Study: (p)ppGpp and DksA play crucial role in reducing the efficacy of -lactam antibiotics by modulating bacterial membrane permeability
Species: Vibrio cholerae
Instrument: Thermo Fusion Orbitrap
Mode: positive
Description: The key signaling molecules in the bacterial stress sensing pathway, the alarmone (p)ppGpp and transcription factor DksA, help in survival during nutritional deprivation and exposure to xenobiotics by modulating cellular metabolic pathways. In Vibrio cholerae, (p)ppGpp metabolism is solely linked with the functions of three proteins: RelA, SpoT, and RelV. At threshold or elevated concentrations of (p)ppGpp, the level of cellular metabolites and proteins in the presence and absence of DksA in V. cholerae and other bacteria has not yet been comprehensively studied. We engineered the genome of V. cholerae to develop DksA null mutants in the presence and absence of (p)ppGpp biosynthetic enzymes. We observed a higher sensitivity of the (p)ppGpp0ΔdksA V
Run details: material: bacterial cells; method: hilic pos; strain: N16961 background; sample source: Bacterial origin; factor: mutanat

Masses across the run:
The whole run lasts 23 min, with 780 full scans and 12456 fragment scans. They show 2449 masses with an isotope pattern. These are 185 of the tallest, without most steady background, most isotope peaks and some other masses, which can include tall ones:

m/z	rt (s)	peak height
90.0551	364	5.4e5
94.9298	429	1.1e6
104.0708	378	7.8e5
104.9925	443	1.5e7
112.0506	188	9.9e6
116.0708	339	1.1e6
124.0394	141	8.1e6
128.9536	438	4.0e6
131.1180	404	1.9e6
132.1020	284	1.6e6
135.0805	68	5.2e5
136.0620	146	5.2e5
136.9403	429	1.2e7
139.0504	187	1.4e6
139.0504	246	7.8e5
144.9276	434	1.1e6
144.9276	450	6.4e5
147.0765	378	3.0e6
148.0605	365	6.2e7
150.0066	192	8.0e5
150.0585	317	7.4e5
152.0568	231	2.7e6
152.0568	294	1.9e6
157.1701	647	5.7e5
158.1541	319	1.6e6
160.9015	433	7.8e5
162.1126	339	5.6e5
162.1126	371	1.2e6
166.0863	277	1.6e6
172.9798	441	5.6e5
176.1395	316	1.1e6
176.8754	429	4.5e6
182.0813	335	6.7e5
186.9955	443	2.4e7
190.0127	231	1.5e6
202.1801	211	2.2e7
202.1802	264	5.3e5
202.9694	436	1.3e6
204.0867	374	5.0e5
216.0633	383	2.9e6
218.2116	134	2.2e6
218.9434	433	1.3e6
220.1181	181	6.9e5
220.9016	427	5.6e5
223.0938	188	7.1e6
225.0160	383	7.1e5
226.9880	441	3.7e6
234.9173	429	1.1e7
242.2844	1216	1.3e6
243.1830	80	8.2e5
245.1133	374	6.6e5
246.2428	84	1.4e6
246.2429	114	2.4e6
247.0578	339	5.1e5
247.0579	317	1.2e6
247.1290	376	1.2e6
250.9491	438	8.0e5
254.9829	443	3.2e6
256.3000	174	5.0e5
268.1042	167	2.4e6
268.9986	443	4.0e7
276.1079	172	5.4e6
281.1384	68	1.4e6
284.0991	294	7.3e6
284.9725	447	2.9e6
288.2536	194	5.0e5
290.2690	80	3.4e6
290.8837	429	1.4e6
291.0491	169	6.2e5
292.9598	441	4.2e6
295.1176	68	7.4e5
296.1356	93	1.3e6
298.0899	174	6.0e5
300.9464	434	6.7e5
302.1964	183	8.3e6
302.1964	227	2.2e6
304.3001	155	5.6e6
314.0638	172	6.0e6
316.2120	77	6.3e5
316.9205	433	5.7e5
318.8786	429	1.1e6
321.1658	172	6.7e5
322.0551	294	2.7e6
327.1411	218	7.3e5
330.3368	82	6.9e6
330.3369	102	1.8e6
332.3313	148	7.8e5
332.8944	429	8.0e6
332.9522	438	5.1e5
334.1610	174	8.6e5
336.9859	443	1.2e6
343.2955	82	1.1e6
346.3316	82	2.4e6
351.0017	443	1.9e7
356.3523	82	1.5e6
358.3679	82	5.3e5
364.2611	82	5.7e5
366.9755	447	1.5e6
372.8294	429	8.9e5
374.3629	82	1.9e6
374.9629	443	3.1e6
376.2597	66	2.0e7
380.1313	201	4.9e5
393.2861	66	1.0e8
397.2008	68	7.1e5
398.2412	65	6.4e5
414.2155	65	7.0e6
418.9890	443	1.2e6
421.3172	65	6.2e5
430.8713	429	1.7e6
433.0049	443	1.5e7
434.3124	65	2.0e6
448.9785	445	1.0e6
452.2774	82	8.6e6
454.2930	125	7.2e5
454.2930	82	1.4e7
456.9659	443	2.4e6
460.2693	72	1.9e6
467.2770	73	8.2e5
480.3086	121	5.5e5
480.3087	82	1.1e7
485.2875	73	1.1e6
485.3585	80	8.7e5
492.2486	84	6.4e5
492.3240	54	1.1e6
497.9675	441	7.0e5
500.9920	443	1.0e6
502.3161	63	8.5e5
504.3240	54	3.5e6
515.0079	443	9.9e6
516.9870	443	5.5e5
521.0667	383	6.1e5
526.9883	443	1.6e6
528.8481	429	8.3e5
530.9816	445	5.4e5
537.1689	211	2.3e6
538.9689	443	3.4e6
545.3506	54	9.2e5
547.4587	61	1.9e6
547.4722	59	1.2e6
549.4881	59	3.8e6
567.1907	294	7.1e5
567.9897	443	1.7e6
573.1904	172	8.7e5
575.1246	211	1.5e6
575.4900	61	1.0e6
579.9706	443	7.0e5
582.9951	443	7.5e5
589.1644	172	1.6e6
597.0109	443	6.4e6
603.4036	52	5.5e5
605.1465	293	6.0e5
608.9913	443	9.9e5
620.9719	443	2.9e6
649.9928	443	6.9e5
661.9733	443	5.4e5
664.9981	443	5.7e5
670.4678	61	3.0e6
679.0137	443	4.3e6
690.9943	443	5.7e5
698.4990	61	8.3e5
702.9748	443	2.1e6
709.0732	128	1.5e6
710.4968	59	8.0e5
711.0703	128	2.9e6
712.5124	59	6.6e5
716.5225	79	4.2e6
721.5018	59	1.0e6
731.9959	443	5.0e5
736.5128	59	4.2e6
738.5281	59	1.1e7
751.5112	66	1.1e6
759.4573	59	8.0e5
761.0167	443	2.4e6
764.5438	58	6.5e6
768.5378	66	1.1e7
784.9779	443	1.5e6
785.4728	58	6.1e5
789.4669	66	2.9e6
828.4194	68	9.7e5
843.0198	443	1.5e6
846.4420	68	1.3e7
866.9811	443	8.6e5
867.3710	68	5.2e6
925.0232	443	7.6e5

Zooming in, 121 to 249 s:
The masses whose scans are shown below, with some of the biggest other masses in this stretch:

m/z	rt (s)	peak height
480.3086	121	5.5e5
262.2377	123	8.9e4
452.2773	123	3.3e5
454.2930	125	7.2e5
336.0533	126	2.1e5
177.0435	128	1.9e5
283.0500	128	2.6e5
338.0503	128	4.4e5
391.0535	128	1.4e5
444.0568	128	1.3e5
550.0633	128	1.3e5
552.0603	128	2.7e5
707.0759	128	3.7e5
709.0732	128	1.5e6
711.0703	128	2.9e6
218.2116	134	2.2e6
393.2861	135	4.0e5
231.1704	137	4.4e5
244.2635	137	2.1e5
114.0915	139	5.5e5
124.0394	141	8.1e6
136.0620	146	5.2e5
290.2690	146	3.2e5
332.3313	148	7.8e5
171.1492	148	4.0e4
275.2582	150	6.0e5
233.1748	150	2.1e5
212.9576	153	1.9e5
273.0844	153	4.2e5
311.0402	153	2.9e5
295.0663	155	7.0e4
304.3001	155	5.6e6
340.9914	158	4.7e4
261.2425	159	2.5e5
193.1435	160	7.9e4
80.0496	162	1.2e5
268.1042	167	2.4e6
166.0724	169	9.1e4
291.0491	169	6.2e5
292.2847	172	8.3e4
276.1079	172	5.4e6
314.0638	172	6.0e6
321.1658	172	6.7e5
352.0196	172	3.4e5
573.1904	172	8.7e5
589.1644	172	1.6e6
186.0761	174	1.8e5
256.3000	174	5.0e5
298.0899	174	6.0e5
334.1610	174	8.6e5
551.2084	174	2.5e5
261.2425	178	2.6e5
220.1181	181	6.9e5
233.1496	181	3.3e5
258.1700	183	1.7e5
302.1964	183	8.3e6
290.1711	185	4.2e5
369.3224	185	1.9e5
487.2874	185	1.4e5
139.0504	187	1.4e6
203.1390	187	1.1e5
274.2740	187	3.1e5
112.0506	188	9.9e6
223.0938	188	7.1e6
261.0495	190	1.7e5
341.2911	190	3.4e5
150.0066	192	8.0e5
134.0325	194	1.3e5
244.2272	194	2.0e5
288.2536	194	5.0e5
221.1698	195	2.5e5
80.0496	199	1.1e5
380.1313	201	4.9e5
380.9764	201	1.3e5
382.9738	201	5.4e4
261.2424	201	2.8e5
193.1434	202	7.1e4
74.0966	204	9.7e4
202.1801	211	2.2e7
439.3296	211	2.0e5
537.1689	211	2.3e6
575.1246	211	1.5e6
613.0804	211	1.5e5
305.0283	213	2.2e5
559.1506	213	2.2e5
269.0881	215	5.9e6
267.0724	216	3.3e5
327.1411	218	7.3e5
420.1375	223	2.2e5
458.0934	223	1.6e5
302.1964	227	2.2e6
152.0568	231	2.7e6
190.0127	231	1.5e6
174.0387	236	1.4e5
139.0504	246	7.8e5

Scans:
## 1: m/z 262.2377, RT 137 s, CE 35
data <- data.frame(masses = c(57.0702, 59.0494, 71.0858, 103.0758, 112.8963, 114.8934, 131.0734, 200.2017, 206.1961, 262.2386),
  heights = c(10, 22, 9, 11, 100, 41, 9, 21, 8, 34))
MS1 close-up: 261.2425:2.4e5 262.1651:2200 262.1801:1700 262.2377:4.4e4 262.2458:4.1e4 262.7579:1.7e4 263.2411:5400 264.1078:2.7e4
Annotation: Composition C14H32NO3+; not identified further. A better scan would help confirm this. Some main peaks are unassigned, so the spectrum may be mixed. The spectrum may be mixed.

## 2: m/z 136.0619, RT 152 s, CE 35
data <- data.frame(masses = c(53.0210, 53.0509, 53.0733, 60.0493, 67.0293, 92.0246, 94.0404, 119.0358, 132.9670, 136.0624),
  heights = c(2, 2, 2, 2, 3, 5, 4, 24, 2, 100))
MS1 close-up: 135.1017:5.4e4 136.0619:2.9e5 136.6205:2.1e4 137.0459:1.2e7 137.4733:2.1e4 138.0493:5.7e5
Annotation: Composition C5H6N5+; not identified further. Class: Imidazopyrimidines.
Peak assignments:
136.0624 = C5H6N5+ (precursor)
119.0358 = C5H3N4+ (loss of NH3)
94.0404 = C4H4N3+ (loss of CH2N2)
92.0246 = C4H2N3+ (loss of CH4N2)
67.0293 = C3H3N2+ (loss of C2H3N3)

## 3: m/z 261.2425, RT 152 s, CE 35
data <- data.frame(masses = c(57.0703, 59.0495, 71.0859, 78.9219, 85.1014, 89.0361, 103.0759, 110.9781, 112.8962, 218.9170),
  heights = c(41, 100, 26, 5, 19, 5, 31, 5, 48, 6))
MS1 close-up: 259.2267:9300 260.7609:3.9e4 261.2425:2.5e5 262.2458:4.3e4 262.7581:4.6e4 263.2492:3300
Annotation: C15H33O3+; most likely C15H32O3 as [M+H]+. No structure assigned.
Peak assignments:
103.0759 = C5H11O2+
85.1014 = C6H13+
71.0859 = C5H11+
59.0495 = C3H7O+
57.0703 = C4H9+
Candidates for C15H32O3 [M+H]+, with the chance of each:
1-[2-(2-methoxyethoxy)ethoxy]decane, CCCCCCCCCCOCCOCCOC: 45%
something else: 55%

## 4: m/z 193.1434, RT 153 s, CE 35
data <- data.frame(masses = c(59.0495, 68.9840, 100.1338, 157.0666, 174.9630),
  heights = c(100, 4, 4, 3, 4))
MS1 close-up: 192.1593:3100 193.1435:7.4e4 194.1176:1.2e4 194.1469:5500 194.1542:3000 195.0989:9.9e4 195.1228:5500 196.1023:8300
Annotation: Composition C9H21O4+; not identified further.
Peak assignments:
59.0495 = C3H7O+

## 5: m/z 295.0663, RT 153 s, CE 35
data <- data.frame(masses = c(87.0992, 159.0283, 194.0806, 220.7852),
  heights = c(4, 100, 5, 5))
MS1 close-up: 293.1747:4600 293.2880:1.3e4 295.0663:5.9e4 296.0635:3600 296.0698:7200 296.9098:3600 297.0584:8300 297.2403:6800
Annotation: Composition C10H8N8NaO2+; not identified further. Another ion of the same compound would help confirm this.
Peak assignments:
159.0283 = C5H4N4NaO+

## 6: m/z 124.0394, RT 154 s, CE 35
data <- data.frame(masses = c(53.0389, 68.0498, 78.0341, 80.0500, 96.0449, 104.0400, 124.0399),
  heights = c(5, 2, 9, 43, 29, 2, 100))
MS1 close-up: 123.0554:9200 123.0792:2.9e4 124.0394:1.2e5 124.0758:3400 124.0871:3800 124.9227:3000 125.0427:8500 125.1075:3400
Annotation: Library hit: nicotinic acid; C6H5NO2; [M+H]+; O=C(O)c1cccnc1. Ambiguous: Isonicotinic acid (O=C(O)c1ccncc1) fits too.
Peak assignments:
124.0399 = C6H6NO2+ (precursor)
96.0449 = C5H6NO+ (loss of CO)
80.0500 = C5H6N+ (loss of CO2)
78.0341 = C5H4N+ (loss of CH2O2)
68.0498 = C4H6N+ (loss of C2O2)
53.0389 = C4H5+ (loss of C2HNO2)

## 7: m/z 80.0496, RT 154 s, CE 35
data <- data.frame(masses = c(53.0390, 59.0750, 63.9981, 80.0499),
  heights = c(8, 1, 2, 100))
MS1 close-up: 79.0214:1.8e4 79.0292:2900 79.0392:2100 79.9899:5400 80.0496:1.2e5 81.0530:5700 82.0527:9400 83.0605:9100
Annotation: Composition C5H6N+; not identified further. May be an in-source fragment.
Peak assignments:
80.0499 = C5H6N+ (precursor)
53.0390 = C4H5+ (loss of HCN)

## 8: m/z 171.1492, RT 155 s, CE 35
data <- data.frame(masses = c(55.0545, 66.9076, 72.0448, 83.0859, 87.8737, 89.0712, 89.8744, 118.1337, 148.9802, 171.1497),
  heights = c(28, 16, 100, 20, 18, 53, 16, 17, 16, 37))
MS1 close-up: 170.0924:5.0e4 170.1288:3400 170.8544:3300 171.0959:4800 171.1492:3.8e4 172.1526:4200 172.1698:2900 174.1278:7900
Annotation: C9H19N2O+; most likely C9H18N2O as [M+H]+. No structure assigned.
Peak assignments:
171.1497 = C9H19N2O+ (precursor)
89.0712 = C3H9N2O+ (loss of C6H10)
83.0859 = C6H11+ (loss of C3H8N2O)
72.0448 = C3H6NO+ (loss of C6H13N)
55.0545 = C4H7+
Candidates for C9H18N2O [M+H]+, with the chance of each:
3-Cyclohexyl-1,1-dimethylurea, CN(C)C(=O)NC1CCCCC1: 25%
something else: 75%

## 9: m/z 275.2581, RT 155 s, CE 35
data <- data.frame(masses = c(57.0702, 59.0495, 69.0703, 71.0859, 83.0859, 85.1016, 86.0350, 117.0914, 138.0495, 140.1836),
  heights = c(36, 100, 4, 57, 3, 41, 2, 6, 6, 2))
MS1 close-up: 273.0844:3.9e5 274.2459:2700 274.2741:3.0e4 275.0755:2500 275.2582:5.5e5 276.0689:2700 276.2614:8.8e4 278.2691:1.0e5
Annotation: C16H35O3+; most likely C16H34O3 as [M+H]+. No structure assigned.
Peak assignments:
117.0914 = C6H13O2+
85.1016 = C6H13+
71.0859 = C5H11+
59.0495 = C3H7O+
57.0702 = C4H9+
Candidates for C16H34O3 [M+H]+, with the chance of each:
1-(1-decoxypropan-2-yloxy)propan-2-ol, CCCCCCCCCCOCC(C)OCC(C)O: 11%
CC(C)CCCC(C)CCOCC(C)OCC(C)O (in silico): 8%
something else: 81%

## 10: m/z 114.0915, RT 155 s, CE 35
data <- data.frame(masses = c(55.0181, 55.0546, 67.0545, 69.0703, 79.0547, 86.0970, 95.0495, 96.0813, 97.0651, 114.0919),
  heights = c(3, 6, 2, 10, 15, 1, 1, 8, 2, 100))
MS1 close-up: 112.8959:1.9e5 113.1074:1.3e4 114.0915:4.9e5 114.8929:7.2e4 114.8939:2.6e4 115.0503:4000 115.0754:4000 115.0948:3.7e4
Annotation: Composition C6H12NO+; not identified further.
Peak assignments:
114.0919 = C6H12NO+ (precursor)
97.0651 = C6H9O+ (loss of NH3)
96.0813 = C6H10N+ (loss of H2O)
86.0970 = C5H12N+ (loss of CO)
79.0547 = C6H7+ (loss of H2O + NH3)
69.0703 = C5H9+ (loss of CH3NO)
67.0545 = C5H7+ (loss of CH5NO)
55.0546 = C4H7+ (loss of C2H5NO)
55.0181 = C3H3O+ (loss of C3H9N)

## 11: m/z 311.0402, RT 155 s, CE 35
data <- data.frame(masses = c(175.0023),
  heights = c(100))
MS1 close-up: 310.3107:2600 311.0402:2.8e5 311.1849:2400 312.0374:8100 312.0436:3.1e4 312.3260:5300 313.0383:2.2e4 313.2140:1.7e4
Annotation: Comes out with scan 5, and together they fit one molecule, C10H8N8O2, as [M+Na]+ there and [M+K]+ here. The ion is then C10H8KN8O2+.
Peak assignments:
175.0023 = C5H4KN4O+

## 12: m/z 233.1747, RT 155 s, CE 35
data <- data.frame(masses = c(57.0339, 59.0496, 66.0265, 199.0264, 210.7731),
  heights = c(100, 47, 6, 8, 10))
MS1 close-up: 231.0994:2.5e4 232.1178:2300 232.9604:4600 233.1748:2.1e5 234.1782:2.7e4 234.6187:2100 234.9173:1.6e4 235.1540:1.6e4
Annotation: Composition C12H25O4+; not identified further.
Peak assignments:
59.0496 = C3H7O+
57.0339 = C3H5O+
Candidates, with the chance of each:
3-[3-(3-prop-2-enoxypropoxy)propoxy]propan-1-ol, C=CCOCCCOCCCOCCCO as [M+H]+: 6%
Tetrapropylene glycol, CC(O)COC(C)COC(C)COC(C)CO as [M+H-H2O]+: 5%
CC=COC(C)COCC(C)OCC(C)O as [M+H]+ (in silico): 4%
something else: 85%

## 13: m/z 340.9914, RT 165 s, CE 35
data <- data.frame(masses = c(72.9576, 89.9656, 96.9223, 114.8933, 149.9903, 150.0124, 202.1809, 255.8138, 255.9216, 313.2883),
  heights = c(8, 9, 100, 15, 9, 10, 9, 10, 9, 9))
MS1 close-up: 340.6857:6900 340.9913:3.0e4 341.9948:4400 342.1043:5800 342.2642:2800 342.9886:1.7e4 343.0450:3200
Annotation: Reads as inorganic or metal-containing ion.

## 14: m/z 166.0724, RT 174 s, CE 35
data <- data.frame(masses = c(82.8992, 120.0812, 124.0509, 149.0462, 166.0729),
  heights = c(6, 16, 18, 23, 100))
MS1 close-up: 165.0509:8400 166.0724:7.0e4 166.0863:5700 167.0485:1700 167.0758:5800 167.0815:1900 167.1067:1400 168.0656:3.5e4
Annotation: C6H8N5O+; most likely C6H7N5O as [M+H]+. No structure assigned.
Peak assignments:
166.0729 = C6H8N5O+ (precursor)
149.0462 = C6H5N4O+ (loss of NH3)
124.0509 = C5H6N3O+ (loss of CH2N2)
Candidates for C6H7N5O [M+H]+, with the chance of each:
7-MeG, Cn1cnc2nc(N)nc(O)c21: 39%
9-Methylguanine, Cn1cnc2c(O)nc(N)nc21: 11%
1-Methylguanine, Cn1c(N)nc2nc[nH]c2c1=O: 3%
something else: 47%

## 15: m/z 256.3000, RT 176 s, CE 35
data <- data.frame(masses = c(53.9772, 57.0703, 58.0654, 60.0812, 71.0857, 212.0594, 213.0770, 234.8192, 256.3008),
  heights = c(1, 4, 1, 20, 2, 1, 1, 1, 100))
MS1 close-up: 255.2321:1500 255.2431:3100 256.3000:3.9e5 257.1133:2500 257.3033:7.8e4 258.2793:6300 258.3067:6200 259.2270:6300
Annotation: Trimethyltetradecylammonium, CCCCCCCCCCCCCC[N+](C)(C)C or a close isomer (C17H38N, [M]+).
Peak assignments:
256.3008 = C17H38N+ (precursor)
71.0857 = C5H11+
60.0812 = C3H10N+
58.0654 = C3H8N+
57.0703 = C4H9+

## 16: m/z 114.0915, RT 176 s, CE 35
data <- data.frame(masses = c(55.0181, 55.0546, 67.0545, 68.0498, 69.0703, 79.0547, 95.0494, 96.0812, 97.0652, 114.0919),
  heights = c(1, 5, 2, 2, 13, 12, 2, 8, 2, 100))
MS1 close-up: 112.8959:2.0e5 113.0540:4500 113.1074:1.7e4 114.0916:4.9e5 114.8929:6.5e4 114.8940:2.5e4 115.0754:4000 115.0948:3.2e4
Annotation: Composition C6H12NO+; not identified further.
Peak assignments:
114.0919 = C6H12NO+ (precursor)
97.0652 = C6H9O+ (loss of NH3)
96.0812 = C6H10N+ (loss of H2O)
79.0547 = C6H7+ (loss of H2O + NH3)
69.0703 = C5H9+ (loss of CH3NO)
68.0498 = C4H6N+ (loss of C2H6O)
67.0545 = C5H7+ (loss of CH5NO)
55.0546 = C4H7+ (loss of C2H5NO)
55.0181 = C3H3O+ (loss of C3H9N)

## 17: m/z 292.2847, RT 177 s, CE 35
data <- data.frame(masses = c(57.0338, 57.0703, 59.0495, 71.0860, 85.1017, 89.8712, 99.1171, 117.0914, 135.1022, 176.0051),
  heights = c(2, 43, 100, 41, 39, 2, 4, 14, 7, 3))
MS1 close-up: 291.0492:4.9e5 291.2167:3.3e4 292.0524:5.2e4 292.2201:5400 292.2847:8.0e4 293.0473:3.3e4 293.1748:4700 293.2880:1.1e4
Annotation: C16H38NO3+; most likely C16H34O3 as [M+NH4]+. No structure assigned.
Peak assignments:
135.1022 = C6H15O3+
117.0914 = C6H13O2+
99.1171 = C7H15+
85.1017 = C6H13+
71.0860 = C5H11+
59.0495 = C3H7O+
57.0703 = C4H9+

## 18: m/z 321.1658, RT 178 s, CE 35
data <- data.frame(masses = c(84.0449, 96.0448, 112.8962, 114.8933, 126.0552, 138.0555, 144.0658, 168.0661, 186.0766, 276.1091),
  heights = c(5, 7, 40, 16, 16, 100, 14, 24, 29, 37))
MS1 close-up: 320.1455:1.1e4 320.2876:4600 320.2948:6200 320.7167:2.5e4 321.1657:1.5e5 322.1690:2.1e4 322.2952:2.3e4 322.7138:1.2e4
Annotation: Composition C13H25N2O7+; not identified further. Class: Organooxygen compounds.
Peak assignments:
276.1091 = C11H18NO7+ (loss of C2H7N)
186.0766 = C8H12NO4+
168.0661 = C8H10NO3+
144.0658 = C6H10NO3+
138.0555 = C7H8NO2+
126.0552 = C6H8NO2+
96.0448 = C5H6NO+
84.0449 = C4H6NO+

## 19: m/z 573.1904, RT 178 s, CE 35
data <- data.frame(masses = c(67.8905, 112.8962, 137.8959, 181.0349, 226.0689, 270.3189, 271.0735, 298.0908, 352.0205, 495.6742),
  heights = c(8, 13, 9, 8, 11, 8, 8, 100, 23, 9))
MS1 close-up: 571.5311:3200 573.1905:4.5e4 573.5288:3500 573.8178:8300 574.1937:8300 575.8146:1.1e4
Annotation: C22H34N2NaO14+; most likely C11H17NO7 as [2M+Na]+. No structure assigned. Another ion of the same compound would help confirm this.
Peak assignments:
298.0908 = C11H17NNaO7+
226.0689 = C8H13NNaO5+
181.0349 = C5H9O7+

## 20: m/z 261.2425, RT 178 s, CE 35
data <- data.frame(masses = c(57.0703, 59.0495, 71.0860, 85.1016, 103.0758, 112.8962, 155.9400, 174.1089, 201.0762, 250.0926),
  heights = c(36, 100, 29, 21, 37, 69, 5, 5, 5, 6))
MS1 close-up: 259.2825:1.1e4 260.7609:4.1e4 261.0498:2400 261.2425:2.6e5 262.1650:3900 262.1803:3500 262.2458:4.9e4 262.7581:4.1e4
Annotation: C15H33O3+; most likely C15H32O3 as [M+H]+. No structure assigned.
Peak assignments:
103.0758 = C5H11O2+
85.1016 = C6H13+
71.0860 = C5H11+
59.0495 = C3H7O+
57.0703 = C4H9+
Candidates for C15H32O3 [M+H]+, with the chance of each:
1-[2-(2-methoxyethoxy)ethoxy]decane, CCCCCCCCCCOCCOCCOC: 45%
something else: 55%

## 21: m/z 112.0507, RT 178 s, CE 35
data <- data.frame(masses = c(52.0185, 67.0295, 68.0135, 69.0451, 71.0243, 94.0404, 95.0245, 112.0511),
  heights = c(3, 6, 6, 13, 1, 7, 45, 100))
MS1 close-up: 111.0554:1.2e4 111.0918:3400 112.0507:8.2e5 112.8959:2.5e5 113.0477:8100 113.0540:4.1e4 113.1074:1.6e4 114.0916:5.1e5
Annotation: C4H5N3O, seen as [M+H]+. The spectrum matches Cytosine, N=c1ccnc(O)[nH]1 (MSI level 2).
Peak assignments:
112.0511 = C4H6N3O+ (precursor)
95.0245 = C4H3N2O+ (loss of NH3)
94.0404 = C4H4N3+ (loss of H2O)
71.0243 = C2H3N2O+ (loss of C2H3N)
69.0451 = C3H5N2+ (loss of HNCO)
68.0135 = C3H2NO+ (loss of CH4N2)
67.0295 = C3H3N2+ (loss of CH3NO)
52.0185 = C3H2N+ (loss of CH4N2O)

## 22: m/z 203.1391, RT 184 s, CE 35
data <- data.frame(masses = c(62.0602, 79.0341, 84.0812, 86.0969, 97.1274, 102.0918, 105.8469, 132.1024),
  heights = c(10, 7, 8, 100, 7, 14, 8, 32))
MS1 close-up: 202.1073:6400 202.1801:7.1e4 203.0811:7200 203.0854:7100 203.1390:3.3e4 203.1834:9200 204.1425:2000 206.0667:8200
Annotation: Tentatively Ala-Leu, CC(C)CC(NC(=O)C(C)N)C(=O)O or a related isomer (C9H18N2O3, [M+H]+).
Peak assignments:
132.1024 = C6H14NO2+ (loss of C3H5NO)
102.0918 = C5H12NO+
86.0969 = C5H12N+
84.0812 = C5H10N+
62.0602 = C2H8NO+

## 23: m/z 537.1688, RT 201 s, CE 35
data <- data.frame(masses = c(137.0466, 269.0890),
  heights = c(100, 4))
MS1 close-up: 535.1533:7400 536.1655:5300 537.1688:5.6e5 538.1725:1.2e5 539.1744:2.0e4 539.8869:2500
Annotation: Composition C20H25N8O10+; not identified further.
Peak assignments:
137.0466 = C5H5N4O+

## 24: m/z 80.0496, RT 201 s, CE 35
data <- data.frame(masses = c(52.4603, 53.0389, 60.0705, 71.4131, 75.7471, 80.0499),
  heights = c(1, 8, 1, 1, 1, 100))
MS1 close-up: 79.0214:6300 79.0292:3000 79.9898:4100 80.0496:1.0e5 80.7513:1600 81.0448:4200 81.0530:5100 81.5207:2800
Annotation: Composition C5H6N+; not identified further. A better scan would help confirm this.
Peak assignments:
80.0499 = C5H6N+ (precursor)
53.0389 = C4H5+ (loss of HCN)

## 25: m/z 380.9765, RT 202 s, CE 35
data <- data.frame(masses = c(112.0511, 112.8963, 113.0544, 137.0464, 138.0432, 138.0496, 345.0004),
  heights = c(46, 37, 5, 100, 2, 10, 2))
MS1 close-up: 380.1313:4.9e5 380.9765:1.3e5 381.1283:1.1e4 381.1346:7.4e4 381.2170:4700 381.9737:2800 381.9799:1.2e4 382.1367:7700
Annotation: Unknown.

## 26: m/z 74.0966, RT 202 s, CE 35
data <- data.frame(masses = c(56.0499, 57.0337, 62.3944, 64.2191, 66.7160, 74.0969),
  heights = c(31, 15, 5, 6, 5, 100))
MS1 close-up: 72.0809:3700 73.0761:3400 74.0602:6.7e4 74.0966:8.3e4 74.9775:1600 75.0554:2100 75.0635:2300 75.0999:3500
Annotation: Composition C4H12N+; not identified further.

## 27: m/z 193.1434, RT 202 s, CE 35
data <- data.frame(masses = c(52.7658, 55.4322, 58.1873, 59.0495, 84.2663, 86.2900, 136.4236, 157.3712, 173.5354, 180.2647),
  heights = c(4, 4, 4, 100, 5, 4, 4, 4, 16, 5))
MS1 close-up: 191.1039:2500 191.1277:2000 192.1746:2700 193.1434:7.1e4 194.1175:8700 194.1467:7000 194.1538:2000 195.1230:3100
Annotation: Composition C9H21O4+; not identified further. A better scan would help confirm this.
Peak assignments:
59.0495 = C3H7O+

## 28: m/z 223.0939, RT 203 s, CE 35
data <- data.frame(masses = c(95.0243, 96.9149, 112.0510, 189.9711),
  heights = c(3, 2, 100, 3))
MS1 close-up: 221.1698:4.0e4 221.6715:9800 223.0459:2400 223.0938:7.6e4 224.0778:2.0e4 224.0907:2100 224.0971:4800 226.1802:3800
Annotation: This mass peaks at the same time as that of scan 21, and the two masses fit one molecule, C4H5N3O, as [M+H]+ there and [2M+H]+ here. The ion is then C8H11N6O2+.
Peak assignments:
112.0510 = C4H6N3O+

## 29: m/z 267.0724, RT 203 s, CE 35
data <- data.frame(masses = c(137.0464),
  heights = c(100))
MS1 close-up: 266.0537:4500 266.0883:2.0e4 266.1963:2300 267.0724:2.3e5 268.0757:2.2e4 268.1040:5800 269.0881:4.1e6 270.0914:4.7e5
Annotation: C10H11N4O5+; most likely C10H10N4O5 as [M+H]+. No structure assigned.
Peak assignments:
137.0464 = C5H5N4O+
Candidates for C10H10N4O5 [M+H]+, with the chance of each:
O=CC(CO)OC(C=O)n1cnc2c(=O)[nH]cnc21: 45%
something else: 55%

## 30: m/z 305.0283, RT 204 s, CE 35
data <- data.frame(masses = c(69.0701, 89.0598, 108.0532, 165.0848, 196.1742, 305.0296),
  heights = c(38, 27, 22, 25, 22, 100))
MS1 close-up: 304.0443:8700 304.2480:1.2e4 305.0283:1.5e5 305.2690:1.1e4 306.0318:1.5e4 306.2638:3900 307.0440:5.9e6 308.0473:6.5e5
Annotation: Elutes with scan 29, and together they fit one molecule, C10H10N4O5, as [M+H]+ there and [M+K]+ here. The ion is then C10H10KN4O5+.

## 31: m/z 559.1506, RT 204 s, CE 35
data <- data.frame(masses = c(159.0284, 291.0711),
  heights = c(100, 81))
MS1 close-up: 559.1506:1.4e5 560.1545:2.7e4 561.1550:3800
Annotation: Elutes with scan 23, and together they fit one molecule, C20H24N8O10, as [M+H]+ there and [M+Na]+ here. So this ion is probably C20H24N8NaO10+.
Peak assignments:
159.0284 = C5H4N4NaO+

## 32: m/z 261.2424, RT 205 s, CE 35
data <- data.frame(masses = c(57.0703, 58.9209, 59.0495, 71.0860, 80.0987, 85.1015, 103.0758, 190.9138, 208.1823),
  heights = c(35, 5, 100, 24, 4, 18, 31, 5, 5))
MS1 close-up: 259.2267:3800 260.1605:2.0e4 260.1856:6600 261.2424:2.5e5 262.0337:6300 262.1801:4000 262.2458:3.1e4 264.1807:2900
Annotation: C15H33O3+; most likely C15H32O3 as [M+H]+. No structure assigned.
Peak assignments:
103.0758 = C5H11O2+
85.1015 = C6H13+
71.0860 = C5H11+
59.0495 = C3H7O+
57.0703 = C4H9+
Candidates for C15H32O3 [M+H]+, with the chance of each:
1-[2-(2-methoxyethoxy)ethoxy]decane, CCCCCCCCCCOCCOCCOC: 45%
something else: 55%

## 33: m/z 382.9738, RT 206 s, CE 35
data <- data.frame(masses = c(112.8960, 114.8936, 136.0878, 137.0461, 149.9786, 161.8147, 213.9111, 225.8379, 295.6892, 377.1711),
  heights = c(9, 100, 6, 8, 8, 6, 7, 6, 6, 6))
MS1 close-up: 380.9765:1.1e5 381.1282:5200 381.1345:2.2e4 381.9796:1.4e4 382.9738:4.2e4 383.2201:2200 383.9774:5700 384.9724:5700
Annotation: No confident match or formula.

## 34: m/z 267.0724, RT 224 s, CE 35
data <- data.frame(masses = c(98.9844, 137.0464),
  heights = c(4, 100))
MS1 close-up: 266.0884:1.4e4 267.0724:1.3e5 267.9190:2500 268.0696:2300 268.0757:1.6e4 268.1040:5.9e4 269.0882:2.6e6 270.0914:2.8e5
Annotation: C10H11N4O5+; most likely C10H10N4O5 as [M+H]+. No structure assigned.
Peak assignments:
137.0464 = C5H5N4O+
Candidates for C10H10N4O5 [M+H]+, with the chance of each:
O=CC(CO)OC(C=O)n1cnc2c(=O)[nH]cnc21: 15%
something else: 85%

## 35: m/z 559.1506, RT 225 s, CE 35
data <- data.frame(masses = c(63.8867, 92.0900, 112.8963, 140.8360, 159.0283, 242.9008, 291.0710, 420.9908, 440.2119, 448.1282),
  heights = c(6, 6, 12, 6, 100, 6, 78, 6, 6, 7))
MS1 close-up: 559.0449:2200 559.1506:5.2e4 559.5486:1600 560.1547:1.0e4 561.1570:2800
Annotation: This mass peaks at the same time as that of scan 23, and the two masses fit one molecule, C20H24N8O10, as [M+H]+ there and [M+Na]+ here. So this ion is probably C20H24N8NaO10+.
Peak assignments:
159.0283 = C5H4N4NaO+

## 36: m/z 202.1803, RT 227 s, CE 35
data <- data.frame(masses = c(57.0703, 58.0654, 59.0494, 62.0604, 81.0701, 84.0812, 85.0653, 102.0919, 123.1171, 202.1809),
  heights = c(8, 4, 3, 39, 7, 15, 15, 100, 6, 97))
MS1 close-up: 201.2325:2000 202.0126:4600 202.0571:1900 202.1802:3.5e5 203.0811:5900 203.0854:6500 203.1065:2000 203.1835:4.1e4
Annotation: Level 2: 4-Hydroxy-1-(2-hydroxyethyl)-2,2,6,6-tetramethylpiperidine | C11H23NO2 | [M+H]+ | CC1(C)CC(O)CC(C)(C)N1CCO No standard was run, so an isomer is possible.
Peak assignments:
202.1809 = C11H24NO2+ (precursor)
123.1171 = C9H15+
102.0919 = C5H12NO+
85.0653 = C5H9O+
84.0812 = C5H10N+ tetrahydropyridinium (piperidine type)
81.0701 = C6H9+
62.0604 = C2H8NO+
59.0494 = C3H7O+
58.0654 = C3H8N+
57.0703 = C4H9+

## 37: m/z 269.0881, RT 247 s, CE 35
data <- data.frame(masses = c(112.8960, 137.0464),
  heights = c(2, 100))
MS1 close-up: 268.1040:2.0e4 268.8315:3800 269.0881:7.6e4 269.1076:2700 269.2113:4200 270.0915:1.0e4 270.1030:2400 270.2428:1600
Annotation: Tentatively Inosine, O=c1nc[nH]c2c1ncn2C1OC(CO)C(O)C1O (C10H12N4O5, [M+H]+). Class: Purine nucleosides.
Peak assignments:
137.0464 = C5H5N4O+
Candidates for C10H12N4O5 [M+H]+, with the chance of each:
Inosine, O=c1nc[nH]c2c1ncn2C1OC(CO)C(O)C1O: 60%
Allopurinol riboside, OCC1OC(n2ncc3c(O)ncnc32)C(O)C1O: 8%
something else: 32%

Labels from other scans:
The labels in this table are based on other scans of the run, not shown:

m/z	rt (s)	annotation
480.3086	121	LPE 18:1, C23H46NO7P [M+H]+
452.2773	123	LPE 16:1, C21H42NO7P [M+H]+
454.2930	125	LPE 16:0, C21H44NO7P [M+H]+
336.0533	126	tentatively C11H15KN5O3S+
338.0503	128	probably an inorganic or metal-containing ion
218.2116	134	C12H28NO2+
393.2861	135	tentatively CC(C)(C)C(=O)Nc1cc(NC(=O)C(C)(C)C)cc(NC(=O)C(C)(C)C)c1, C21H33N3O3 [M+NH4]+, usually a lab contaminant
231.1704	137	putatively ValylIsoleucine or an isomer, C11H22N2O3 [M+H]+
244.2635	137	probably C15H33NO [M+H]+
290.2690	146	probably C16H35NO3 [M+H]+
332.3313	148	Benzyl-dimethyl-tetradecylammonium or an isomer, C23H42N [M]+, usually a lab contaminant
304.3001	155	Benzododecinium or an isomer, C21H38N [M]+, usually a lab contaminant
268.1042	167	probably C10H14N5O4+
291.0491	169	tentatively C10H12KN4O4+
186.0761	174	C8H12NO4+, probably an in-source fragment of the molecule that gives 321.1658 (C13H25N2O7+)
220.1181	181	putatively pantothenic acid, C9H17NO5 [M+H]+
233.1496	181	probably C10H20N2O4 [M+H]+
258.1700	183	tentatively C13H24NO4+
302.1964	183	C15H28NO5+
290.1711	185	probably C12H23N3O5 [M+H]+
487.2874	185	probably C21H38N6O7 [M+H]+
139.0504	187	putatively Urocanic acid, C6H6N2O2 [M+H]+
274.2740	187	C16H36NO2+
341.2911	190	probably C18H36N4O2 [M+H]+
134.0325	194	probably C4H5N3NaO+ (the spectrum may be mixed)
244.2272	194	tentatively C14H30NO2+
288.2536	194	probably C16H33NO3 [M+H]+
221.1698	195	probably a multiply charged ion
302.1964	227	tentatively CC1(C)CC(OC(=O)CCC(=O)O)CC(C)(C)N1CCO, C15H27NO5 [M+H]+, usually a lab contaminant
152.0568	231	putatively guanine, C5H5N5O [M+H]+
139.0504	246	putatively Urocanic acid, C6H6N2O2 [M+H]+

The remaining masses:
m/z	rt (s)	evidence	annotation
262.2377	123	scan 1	probably C14H32NO3+ (the spectrum may be mixed)
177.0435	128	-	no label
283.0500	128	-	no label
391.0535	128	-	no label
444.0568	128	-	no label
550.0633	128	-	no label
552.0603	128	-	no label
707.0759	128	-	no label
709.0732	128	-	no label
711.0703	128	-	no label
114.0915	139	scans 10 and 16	C6H12NO+
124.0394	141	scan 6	putatively nicotinic acid or an isomer, C6H5NO2 [M+H]+
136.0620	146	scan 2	C5H6N5+
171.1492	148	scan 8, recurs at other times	probably C9H18N2O [M+H]+ (perhaps background, or a peak's tail)
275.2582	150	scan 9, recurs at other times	probably C16H34O3 [M+H]+ (perhaps background, or a peak's tail)
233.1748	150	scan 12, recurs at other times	C12H25O4+ (perhaps background, or a peak's tail)
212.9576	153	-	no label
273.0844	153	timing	probably [M+H]+ of the molecule that gives 311.0402 (C10H8N8O2)
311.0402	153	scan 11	probably C10H8KN8O2+, which with 273.0844 and 295.0663 fits [M+K]+ of C10H8N8O2
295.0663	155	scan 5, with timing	probably [M+Na]+ of the molecule that gives 311.0402 (C10H8N8O2)
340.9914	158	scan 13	probably an inorganic or metal-containing ion
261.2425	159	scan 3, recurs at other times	probably C15H32O3 [M+H]+ (perhaps background, or a peak's tail)
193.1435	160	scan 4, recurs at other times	C9H21O4+ (perhaps background, or a peak's tail)
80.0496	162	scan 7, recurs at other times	C5H6N+ (perhaps background, or a peak's tail)
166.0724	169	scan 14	probably C6H7N5O [M+H]+
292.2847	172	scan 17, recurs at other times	probably C16H34O3 [M+NH4]+ (perhaps background, or a peak's tail)
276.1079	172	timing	probably [M+H]+ of the molecule that gives 573.1904 (C11H17NO7)
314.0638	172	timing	probably [M+K]+ of the molecule that gives 573.1904 (C11H17NO7)
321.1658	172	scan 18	C13H25N2O7+
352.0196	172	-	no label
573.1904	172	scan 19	probably C11H17NO7 [2M+Na]+
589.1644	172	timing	probably [2M+K]+ of the molecule that gives 573.1904 (C11H17NO7)
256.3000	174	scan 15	Trimethyltetradecylammonium or an isomer, C17H38N [M]+, usually a lab contaminant
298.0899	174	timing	probably [M+Na]+ of the molecule that gives 573.1904 (C11H17NO7)
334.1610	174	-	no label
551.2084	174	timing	probably [2M+H]+ of the molecule that gives 573.1904 (C11H17NO7)
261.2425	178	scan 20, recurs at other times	probably C15H32O3 [M+H]+ (perhaps background, or a peak's tail)
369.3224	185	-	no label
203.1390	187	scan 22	tentatively Ala-Leu or an isomer, C9H18N2O3 [M+H]+
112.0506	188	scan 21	putatively Cytosine, C4H5N3O [M+H]+
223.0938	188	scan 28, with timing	probably [2M+H]+ of the molecule that gives 112.0506 (putatively Cytosine)
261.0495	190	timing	probably [2M+K]+ of the molecule that gives 112.0506 (putatively Cytosine)
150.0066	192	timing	probably [M+K]+ of the molecule that gives 112.0506 (putatively Cytosine)
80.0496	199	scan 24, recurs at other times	probably C5H6N+ (perhaps background, or a peak's tail)
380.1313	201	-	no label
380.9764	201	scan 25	no label
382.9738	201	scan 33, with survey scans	probably an isotope peak of 380.9764
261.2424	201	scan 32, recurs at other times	probably C15H32O3 [M+H]+ (perhaps background, or a peak's tail)
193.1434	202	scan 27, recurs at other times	probably C9H21O4+ (perhaps background, or a peak's tail)
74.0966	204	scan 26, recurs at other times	probably C4H12N+ (perhaps background, or a peak's tail)
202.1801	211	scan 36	putatively 4-Hydroxy-1-(2-hydroxyethyl)-2,2,6,6-tetramethylpiperidine, C11H23NO2 [M+H]+, usually a lab contaminant
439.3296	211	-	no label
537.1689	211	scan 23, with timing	probably [2M+H]+ of the molecule that gives 269.0881 (tentatively Inosine)
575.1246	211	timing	probably [2M+K]+ of the molecule that gives 269.0881 (tentatively Inosine)
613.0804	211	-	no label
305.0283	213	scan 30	probably C10H10KN4O5+
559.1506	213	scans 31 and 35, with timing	probably [2M+Na]+ of the molecule that gives 269.0881 (tentatively Inosine)
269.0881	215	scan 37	tentatively Inosine, C10H12N4O5 [M+H]+
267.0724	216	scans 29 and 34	probably C10H10N4O5 [M+H]+
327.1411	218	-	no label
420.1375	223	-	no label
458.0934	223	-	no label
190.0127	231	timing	probably [M+K]+ of the molecule that gives 152.0568 (putatively guanine)
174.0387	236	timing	probably [M+Na]+ of the molecule that gives 152.0568 (putatively guanine)

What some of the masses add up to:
- At 153 s, 3 masses probably come from one molecule, C10H8N8O2: 311.0402 [M+K]+, 273.0844 [M+H]+ and 295.0663 [M+Na]+.
- At 172 s, 6 masses probably come from one molecule, C11H17NO7: 573.1904 [2M+Na]+, 276.1079 [M+H]+, 298.0899 [M+Na]+, 314.0638 [M+K]+, 551.2084 [2M+H]+ and 589.1644 [2M+K]+.
- At 188 s, 4 masses probably come from one molecule, putatively Cytosine (C4H5N3O): 112.0506 [M+H]+, 150.0066 [M+K]+, 223.0938 [2M+H]+ and 261.0495 [2M+K]+.
- At 215 s, 4 masses probably come from one molecule, tentatively Inosine (C10H12N4O5): 269.0881 [M+H]+, 537.1689 [2M+H]+, 559.1506 [2M+Na]+ and 575.1246 [2M+K]+.
- At 231 s, 3 masses probably come from one molecule, putatively guanine (C5H5N5O): 152.0568 [M+H]+, 174.0387 [M+Na]+ and 190.0127 [M+K]+.